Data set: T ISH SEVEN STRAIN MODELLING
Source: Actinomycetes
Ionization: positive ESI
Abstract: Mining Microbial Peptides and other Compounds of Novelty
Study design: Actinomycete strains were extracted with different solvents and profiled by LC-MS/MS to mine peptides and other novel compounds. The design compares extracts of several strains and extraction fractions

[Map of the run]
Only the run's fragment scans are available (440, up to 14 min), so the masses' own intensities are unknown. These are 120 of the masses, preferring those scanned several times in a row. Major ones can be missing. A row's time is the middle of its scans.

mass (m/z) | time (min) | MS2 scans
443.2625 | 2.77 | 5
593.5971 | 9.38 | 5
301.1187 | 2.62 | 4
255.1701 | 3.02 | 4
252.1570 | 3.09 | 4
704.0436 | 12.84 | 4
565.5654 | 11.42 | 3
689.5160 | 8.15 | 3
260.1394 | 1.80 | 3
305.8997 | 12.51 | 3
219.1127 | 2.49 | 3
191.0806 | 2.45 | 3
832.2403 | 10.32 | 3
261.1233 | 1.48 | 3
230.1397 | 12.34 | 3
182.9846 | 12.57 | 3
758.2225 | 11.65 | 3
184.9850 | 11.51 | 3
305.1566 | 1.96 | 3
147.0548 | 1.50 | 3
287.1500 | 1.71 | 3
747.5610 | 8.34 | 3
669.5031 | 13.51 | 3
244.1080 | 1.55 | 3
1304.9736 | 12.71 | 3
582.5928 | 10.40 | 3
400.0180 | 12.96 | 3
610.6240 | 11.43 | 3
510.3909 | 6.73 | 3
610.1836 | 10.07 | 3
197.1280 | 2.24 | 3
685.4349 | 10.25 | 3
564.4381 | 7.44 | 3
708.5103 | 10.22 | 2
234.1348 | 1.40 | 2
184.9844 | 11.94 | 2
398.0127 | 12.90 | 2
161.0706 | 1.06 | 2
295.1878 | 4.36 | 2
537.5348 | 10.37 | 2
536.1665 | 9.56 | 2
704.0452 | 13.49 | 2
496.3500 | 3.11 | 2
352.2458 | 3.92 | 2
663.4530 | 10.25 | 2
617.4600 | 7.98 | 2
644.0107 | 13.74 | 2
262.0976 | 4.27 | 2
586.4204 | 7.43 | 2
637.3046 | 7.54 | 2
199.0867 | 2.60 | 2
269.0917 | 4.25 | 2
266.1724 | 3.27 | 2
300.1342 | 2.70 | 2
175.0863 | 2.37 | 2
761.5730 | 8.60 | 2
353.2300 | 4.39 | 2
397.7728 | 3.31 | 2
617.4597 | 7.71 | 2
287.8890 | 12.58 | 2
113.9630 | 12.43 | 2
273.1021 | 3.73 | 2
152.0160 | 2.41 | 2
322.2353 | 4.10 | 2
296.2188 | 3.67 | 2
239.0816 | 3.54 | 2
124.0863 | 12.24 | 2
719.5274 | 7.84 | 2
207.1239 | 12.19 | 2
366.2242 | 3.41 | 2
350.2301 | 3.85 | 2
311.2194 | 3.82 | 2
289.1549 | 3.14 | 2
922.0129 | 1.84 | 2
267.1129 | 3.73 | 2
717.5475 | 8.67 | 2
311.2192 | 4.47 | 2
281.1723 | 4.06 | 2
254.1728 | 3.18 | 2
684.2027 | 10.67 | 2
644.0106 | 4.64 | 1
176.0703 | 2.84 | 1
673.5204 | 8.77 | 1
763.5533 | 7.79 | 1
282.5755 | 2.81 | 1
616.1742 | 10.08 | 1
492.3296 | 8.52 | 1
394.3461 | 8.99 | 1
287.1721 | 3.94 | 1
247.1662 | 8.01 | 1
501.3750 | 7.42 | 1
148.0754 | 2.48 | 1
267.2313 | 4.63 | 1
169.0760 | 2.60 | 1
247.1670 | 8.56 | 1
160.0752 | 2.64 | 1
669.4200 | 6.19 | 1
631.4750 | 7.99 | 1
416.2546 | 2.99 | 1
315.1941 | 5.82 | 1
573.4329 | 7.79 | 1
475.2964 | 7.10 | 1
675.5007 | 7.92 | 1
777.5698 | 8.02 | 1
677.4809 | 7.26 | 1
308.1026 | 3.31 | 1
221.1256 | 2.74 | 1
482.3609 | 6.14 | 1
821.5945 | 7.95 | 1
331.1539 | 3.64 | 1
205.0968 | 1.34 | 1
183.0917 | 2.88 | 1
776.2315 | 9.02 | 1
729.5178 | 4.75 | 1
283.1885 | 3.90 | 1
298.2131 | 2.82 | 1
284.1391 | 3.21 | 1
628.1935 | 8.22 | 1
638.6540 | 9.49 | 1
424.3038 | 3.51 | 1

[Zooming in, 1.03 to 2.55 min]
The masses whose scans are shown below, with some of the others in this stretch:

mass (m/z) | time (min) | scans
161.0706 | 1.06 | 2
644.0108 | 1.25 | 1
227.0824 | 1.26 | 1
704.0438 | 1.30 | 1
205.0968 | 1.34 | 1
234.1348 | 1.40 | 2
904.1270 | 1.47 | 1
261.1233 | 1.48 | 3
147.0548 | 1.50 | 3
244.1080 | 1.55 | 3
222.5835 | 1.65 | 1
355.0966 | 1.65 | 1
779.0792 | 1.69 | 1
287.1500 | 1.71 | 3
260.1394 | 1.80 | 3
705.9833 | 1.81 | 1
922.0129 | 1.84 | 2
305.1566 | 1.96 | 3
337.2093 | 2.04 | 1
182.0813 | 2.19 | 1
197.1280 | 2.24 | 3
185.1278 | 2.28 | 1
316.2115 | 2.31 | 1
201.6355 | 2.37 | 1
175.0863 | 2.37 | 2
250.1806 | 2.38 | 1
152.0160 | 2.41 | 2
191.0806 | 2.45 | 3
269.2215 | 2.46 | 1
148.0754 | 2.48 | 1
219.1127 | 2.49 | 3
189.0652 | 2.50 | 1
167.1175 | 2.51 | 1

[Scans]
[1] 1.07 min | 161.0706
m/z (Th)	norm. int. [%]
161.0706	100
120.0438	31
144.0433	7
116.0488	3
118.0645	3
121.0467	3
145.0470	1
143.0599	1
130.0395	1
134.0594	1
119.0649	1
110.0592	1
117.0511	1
The ion is C9H9N2O+. Confidence 1.00.
Fragment ions: 116.0488: C8H6N+ loss of CH3NO | 118.0645: C8H8N+ loss of HNCO | 120.0438: C7H6NO+ loss of C2H3N | 144.0433: C9H6NO+ loss of NH3 | 161.0706: C9H9N2O+ precursor

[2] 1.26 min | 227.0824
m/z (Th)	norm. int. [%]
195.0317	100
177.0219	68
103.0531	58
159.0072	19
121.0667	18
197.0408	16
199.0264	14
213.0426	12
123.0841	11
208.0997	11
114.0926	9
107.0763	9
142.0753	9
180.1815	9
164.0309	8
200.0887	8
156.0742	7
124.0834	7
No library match. Candidate ion formulas, none certain: C13H11N2O2+ 0.32.

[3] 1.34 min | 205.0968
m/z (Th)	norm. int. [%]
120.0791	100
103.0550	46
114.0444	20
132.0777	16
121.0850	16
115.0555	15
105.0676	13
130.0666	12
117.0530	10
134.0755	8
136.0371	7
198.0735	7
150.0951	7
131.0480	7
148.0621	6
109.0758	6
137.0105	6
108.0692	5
The ion is C11H13N2O2+. This scan alone may not settle the call. Much of the strong signal is not assigned to this ion.

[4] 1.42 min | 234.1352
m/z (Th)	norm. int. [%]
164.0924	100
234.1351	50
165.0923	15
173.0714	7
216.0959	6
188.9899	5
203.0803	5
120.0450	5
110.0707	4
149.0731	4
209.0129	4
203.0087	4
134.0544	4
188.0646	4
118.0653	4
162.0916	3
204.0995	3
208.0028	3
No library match. Candidate ion formulas, none certain: C10H20NO5+ 0.15.

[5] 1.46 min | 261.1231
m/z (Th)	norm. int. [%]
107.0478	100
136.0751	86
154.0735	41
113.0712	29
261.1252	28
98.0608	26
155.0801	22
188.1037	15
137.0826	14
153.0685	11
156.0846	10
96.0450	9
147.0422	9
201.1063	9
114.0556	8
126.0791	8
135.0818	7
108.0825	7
[M+H]+ of C14H16N2O3; probably cyclo(tyrosyl-prolyl), O=C1NC(Cc2ccc(O)cc2)C(=O)N2CCCC12 or a near isomer. Confidence 0.87. Class: Carboxylic acids and derivatives.
Fragment ions: 96.0450: C5H6NO+ | 98.0608: C5H8NO+ | 107.0478: C7H7O+ | 113.0712: C5H9N2O+ | 114.0556: C5H8NO2+ | 136.0751: C8H10NO+ | 153.0685: C12H9+ | 155.0801: C7H11N2O2+ | 261.1252: C14H17N2O3+ precursor

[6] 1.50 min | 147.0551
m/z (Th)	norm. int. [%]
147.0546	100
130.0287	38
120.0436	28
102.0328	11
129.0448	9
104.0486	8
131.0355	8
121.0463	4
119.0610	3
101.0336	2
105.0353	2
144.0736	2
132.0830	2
C8H7N2O+; most likely C8H6N2O as [M+H]+. No structure assigned. Confidence 0.99.
Fragment ions: 102.0328: C7H4N+ loss of CH3NO | 104.0486: C7H6N+ loss of HNCO | 119.0610: C7H7N2+ loss of CO | 120.0436: C7H6NO+ loss of HCN | 129.0448: C8H5N2+ loss of H2O | 147.0546: C8H7N2O+ precursor
Ranked candidates for C8H6N2O [M+H]+: 4-quinazolinol, Oc1ncnc2ccccc12 0.12 | 2H-phthalazin-1-one, O=c1[nH]ncc2ccccc12 0.04 | none of these 0.84

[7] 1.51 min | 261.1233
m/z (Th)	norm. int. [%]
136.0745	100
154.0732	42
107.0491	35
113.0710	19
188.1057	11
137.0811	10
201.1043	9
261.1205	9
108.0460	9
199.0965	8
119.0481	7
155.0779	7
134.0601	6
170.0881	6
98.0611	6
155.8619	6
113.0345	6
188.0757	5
[M+H]+ of C14H16N2O3; probably cyclo(tyrosyl-prolyl), O=C1NC(Cc2ccc(O)cc2)C(=O)N2CCCC12 or a near isomer. Confidence 0.89. Class: Carboxylic acids and derivatives.
Fragment ions: 98.0611: C5H8NO+ | 107.0491: C7H7O+ | 113.0345: C4H5N2O2+ | 113.0710: C5H9N2O+ | 119.0481: C8H7O+ | 134.0601: C8H8NO+ | 136.0745: C8H10NO+ | 188.1057: C12H14NO+ loss of C2H3NO2 | 261.1205: C14H17N2O3+ precursor
Ranked candidates for C14H16N2O3 [M+H]+: cyclo(tyrosyl-prolyl), O=C1NC(Cc2ccc(O)cc2)C(=O)N2CCCC12 0.35 | O=C1NC(Cc2cccc(O)c2)C(=O)N2CCCC12 (in silico) 0.03 | none of these 0.62

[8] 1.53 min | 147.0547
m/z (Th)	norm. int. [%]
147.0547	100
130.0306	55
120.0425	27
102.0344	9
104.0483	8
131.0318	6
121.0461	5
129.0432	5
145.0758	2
C8H7N2O+; most likely C8H6N2O as [M+H]+. No structure assigned.

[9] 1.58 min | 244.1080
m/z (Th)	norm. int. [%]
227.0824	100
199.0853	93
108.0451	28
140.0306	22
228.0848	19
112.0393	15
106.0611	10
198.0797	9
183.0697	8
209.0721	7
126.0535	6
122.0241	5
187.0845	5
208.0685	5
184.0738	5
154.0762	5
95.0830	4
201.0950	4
The ion is C13H14N3O2+. Confidence 0.98.
Fragment ions: 108.0451: C6H6NO+ | 112.0393: C5H6NO2+ | 122.0241: C6H4NO2+ | 126.0535: C6H8NO2+ | 199.0853: C12H11N2O+ loss of CH3NO | 209.0721: C13H9N2O+ loss of H2O + NH3 | 227.0824: C13H11N2O2+ loss of NH3

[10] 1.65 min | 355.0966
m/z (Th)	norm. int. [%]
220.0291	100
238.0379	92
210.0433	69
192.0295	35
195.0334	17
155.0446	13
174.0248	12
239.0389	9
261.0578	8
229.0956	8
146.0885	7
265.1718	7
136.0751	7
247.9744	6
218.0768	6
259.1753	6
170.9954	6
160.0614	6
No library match. Candidate ion formulas, none certain: C15H19N2O6S+ 0.11.

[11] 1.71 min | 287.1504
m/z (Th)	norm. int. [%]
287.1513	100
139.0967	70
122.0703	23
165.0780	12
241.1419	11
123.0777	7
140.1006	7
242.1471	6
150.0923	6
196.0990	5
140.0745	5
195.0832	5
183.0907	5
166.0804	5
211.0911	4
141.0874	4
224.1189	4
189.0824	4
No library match. Candidate ion formulas, none certain: C15H19N4O2+ 0.29.

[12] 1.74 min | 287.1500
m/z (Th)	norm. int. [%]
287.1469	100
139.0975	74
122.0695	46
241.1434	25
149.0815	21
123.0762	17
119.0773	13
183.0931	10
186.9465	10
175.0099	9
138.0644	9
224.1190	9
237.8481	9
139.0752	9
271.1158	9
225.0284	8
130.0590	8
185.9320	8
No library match. No formula scored well. Neutral losses: CH2O2 to 241.1434.

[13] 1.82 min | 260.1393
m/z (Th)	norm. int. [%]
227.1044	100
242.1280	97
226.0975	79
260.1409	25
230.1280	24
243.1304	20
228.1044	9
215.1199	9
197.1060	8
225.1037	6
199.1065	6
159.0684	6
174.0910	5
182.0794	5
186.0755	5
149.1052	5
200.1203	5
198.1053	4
C14H18N3O2+; most likely C14H17N3O2 as [M+H]+. No structure assigned. Confidence 0.95.
Fragment ions: 174.0910: C11H12NO+ loss of C3H6N2O | 197.1060: C13H13N2+ loss of CH5NO2 | 226.0975: C13H12N3O+ | 230.1280: C13H16N3O+ loss of CH2O | 242.1280: C14H16N3O+ loss of H2O | 260.1409: C14H18N3O2+ precursor

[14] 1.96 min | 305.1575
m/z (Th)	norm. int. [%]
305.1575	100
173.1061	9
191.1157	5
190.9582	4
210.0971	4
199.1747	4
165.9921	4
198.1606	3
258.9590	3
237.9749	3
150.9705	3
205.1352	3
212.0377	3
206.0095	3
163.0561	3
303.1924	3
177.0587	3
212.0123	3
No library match. No formula scored well.

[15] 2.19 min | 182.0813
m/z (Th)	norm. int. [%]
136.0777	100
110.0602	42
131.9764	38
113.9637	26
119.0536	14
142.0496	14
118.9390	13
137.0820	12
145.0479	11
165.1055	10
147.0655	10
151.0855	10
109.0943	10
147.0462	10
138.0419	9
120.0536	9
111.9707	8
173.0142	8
C9H12NO3+; most likely C9H11NO3 as [M+H]+. No structure assigned.

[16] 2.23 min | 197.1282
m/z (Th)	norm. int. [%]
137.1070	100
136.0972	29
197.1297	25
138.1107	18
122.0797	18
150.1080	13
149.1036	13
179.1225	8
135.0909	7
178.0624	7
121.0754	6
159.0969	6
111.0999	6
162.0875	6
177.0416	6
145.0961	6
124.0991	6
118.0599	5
C10H17N2O2+; most likely C10H16N2O2 as [M+H]+. No structure assigned. This scan alone may not settle the call. Confidence 0.82.
Fragment ions: 121.0754: C7H9N2+ loss of C3H8O2 | 135.0909: C8H11N2+ loss of C2H6O2 | 137.1070: C8H13N2+ loss of C2H4O2 | 145.0961: C6H13N2O2+ loss of C4H4 | 197.1297: C10H17N2O2+ precursor

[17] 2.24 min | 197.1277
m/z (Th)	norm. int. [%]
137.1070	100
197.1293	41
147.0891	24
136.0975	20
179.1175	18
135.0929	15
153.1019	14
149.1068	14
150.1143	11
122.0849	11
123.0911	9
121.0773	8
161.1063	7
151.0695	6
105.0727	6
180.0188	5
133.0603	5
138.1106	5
The ion is C10H17N2O2+. Confidence 1.00.
Fragment ions: 123.0911: C7H11N2+ loss of C3H6O2 | 137.1070: C8H13N2+ loss of C2H4O2 | 149.1068: C9H13N2+ loss of CH4O2 | 153.1019: C8H13N2O+ loss of C2H4O | 161.1063: C10H13N2+ loss of 2 H2O | 179.1175: C10H15N2O+ loss of H2O | 197.1293: C10H17N2O2+ precursor

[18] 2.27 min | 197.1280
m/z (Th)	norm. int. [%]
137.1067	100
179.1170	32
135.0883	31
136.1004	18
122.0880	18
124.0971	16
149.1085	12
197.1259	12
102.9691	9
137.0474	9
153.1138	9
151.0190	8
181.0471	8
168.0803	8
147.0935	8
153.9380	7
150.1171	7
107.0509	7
C10H17N2O2+; most likely C10H16N2O2 as [M+H]+. No structure assigned. Confidence 0.88.
Fragment ions: 137.1067: C8H13N2+ loss of C2H4O2 | 179.1170: C10H15N2O+ loss of H2O | 197.1259: C10H17N2O2+ precursor

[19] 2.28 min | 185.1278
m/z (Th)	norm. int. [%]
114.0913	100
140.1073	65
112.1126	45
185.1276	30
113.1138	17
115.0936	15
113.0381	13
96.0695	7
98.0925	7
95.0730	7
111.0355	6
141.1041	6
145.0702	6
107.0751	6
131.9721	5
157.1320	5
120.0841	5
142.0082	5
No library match. Candidate ion formulas, none certain: C9H17N2O2+ 0.34. Neutral losses: CH3NO to 140.1073. By mass alone: 112.1126 C7H14N+.

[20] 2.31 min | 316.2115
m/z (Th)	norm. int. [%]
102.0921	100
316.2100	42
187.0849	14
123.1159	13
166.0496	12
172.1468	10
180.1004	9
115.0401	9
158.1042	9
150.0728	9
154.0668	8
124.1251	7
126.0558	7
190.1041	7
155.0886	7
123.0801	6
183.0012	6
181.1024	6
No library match. Candidate ion formulas, none certain: C16H30NO5+ 0.41. By mass alone: 126.0558 C6H8NO2+, 102.0921 C5H12NO+.

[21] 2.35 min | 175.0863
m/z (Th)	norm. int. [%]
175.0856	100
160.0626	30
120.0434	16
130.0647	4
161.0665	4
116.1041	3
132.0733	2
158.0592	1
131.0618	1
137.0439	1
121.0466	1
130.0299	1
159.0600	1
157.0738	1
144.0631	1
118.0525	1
C10H11N2O+; most likely C10H10N2O as [M+H]+. No structure assigned. Confidence 0.97.
Fragment ions: 120.0434: C7H6NO+ loss of C3H5N | 130.0647: C9H8N+ loss of CH3NO | 175.0856: C10H11N2O+ precursor
Ranked candidates for C10H10N2O [M+H]+: 2-ethyl-3H-quinazolin-4-one, CCc1nc2ccccc2c(=O)[nH]1 0.21 | none of these 0.79

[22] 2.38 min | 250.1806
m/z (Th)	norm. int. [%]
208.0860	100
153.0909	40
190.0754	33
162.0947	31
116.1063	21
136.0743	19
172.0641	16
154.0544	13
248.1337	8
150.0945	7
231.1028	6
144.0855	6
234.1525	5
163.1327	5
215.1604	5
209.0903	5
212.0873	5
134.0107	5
Tentative composition C15H24NO2+. Much of the strong signal is not assigned to this ion.

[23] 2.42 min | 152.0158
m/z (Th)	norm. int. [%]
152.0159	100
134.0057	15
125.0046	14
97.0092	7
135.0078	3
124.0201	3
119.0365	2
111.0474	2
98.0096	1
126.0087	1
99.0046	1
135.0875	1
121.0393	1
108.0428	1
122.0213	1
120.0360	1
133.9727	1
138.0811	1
C7H6NOS+; most likely C7H5NOS as [M+H]+. No structure assigned. Confidence 0.96.
Fragment ions: 97.0092: C5H5S+ loss of C2HNO | 108.0428: C6H6NO+ loss of CS | 124.0201: C6H6NS+ loss of CO | 125.0046: C6H5OS+ loss of HCN | 134.0057: C7H4NS+ loss of H2O | 152.0159: C7H6NOS+ precursor

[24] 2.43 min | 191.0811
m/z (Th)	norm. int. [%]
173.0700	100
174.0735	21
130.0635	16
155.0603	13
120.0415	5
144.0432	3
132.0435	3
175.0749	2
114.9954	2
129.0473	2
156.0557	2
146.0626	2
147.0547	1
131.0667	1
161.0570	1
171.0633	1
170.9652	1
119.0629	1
[M+H]+ of C10H10N2O2, probably 2-[(1S)-1-hydroxyethyl]-1H-quinazolin-4-one, CC(O)c1nc(O)c2ccccc2n1. Confidence 0.80. Class: Diazanaphthalenes.
Fragment ions: 130.0635: C9H8N+ loss of CH3NO2 | 155.0603: C10H7N2+ loss of 2 H2O | 173.0700: C10H9N2O+ loss of H2O
Ranked candidates for C10H10N2O2 [M+H]+: 2-[(1S)-1-hydroxyethyl]-1H-quinazolin-4-one, CC(O)c1nc(O)c2ccccc2n1 0.80 | 4-(2-hydroxyethyl)-3H-quinazolin-2-one, O=c1nc2ccccc2c(CCO)[nH]1 0.04 | none of these 0.16

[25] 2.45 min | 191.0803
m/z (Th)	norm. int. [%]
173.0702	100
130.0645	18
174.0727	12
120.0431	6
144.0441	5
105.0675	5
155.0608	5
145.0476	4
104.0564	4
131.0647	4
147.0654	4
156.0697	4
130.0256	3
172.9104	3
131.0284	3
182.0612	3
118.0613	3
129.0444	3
C10H11N2O2+; most likely C10H10N2O2 as [M+H]+. No structure assigned. This scan alone may not settle the call. Confidence 0.80.
Fragment ions: 120.0431: C7H6NO+ loss of C3H5NO | 130.0645: C9H8N+ loss of CH3NO2 | 144.0441: C9H6NO+ loss of CH5NO | 155.0608: C10H7N2+ loss of 2 H2O | 173.0702: C10H9N2O+ loss of H2O

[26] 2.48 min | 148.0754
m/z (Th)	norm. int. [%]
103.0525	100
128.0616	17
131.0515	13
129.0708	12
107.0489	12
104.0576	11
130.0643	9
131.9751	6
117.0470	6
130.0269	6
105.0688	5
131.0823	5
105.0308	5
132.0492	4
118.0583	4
Tentative composition C9H10NO+. Another ion of the same compound would help confirm this. Much of the strong signal is not assigned to this ion.

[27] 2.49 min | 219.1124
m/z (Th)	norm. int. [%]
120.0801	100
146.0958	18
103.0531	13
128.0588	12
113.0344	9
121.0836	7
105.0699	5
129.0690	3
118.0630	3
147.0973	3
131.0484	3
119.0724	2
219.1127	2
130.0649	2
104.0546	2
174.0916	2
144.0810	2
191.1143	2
C12H15N2O2+; most likely C12H14N2O2 as [M+H]+. No structure assigned. Confidence 0.98.
Fragment ions: 103.0531: C8H7+ | 105.0699: C8H9+ | 113.0344: C4H5N2O2+ | 120.0801: C8H10N+ loss of C4H5NO2 | 146.0958: C10H12N+ loss of C2H3NO2 | 219.1127: C12H15N2O2+ precursor
Ranked candidates for C12H14N2O2 [M+H]+: Cyclo(L-Phe-Ala), CC1NC(=O)C(Cc2ccccc2)NC1=O 0.45 | none of these 0.55

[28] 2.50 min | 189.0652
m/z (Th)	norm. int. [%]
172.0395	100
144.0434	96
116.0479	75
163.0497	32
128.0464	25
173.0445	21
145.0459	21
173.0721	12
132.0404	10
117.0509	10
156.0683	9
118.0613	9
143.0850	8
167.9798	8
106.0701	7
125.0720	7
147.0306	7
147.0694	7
C10H9N2O2+; most likely C10H8N2O2 as [M+H]+. No structure assigned. Confidence 0.98.
Fragment ions: 116.0479: C8H6N+ loss of C2H3NO2 | 144.0434: C9H6NO+ loss of CH3NO | 163.0497: C8H7N2O2+ loss of C2H2 | 172.0395: C10H6NO2+ loss of NH3

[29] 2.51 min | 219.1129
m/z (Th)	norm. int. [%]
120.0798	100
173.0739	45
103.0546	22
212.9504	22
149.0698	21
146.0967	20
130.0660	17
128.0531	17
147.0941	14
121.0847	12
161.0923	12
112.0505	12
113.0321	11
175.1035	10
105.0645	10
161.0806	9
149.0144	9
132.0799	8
C12H15N2O2+; most likely C12H14N2O2 as [M+H]+. No structure assigned. Confidence 0.83.
Fragment ions: 103.0546: C8H7+ | 105.0645: C3H9N2O2+ | 120.0798: C8H10N+ loss of C4H5NO2 | 130.0660: C9H8N+ loss of C3H7NO2 | 132.0799: C9H10N+ loss of C3H5NO2 | 146.0967: C10H12N+ loss of C2H3NO2 | 149.0698: C8H9N2O+ loss of C4H6O

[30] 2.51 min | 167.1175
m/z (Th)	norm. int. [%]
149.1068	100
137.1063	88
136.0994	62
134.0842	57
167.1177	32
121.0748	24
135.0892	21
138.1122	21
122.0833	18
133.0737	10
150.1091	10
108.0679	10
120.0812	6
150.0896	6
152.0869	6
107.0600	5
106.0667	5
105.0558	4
C9H15N2O+; most likely C9H14N2O as [M+H]+. No structure assigned. Confidence 0.96. Class: Diazines.
Fragment ions: 107.0600: C6H7N2+ loss of C3H8O | 120.0812: C8H10N+ loss of CH5NO | 121.0748: C7H9N2+ loss of C2H6O | 137.1063: C8H13N2+ loss of CH2O | 149.1068: C9H13N2+ loss of H2O | 167.1177: C9H15N2O+ precursor
Ranked candidates for C9H14N2O [M+H]+: 2-(3,5,6-trimethylpyrazin-2-yl)ethanol, Cc1nc(C)c(CCO)nc1C 0.18 | none of these 0.82

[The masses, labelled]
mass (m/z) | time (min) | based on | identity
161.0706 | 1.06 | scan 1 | C9H9N2O+
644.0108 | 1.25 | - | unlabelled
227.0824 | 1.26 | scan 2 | unlabelled
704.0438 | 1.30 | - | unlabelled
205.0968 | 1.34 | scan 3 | probably C11H13N2O2+ (the spectrum may be mixed)
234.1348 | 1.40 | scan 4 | unlabelled
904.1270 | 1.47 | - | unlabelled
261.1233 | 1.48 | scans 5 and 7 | likely cyclo(tyrosyl-prolyl) or an isomer, C14H16N2O3 [M+H]+
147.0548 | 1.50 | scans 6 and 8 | probably C8H6N2O [M+H]+
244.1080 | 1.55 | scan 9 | C13H14N3O2+
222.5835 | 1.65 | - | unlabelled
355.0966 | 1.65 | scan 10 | unlabelled
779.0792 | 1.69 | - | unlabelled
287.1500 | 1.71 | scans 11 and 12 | unlabelled
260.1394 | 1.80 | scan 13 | probably C14H17N3O2 [M+H]+
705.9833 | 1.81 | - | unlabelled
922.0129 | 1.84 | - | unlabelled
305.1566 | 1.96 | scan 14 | unlabelled
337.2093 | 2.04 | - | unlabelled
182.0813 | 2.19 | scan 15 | probably C9H11NO3 [M+H]+
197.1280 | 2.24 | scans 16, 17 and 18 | probably C10H16N2O2 [M+H]+
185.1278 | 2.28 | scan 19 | unlabelled
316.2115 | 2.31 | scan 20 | unlabelled
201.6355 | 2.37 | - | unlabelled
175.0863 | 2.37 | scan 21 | probably C10H10N2O [M+H]+
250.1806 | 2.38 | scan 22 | tentatively C15H24NO2+ (the spectrum may be mixed)
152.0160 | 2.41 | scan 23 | probably C7H5NOS [M+H]+
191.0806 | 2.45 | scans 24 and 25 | likely 2-[(1S)-1-hydroxyethyl]-1H-quinazolin-4-one, C10H10N2O2 [M+H]+
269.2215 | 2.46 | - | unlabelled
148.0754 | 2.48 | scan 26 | tentatively C9H10NO+ (the spectrum may be mixed)
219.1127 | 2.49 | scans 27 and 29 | probably C12H14N2O2 [M+H]+
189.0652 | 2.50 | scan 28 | probably C10H8N2O2 [M+H]+
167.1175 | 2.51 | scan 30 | probably C9H14N2O [M+H]+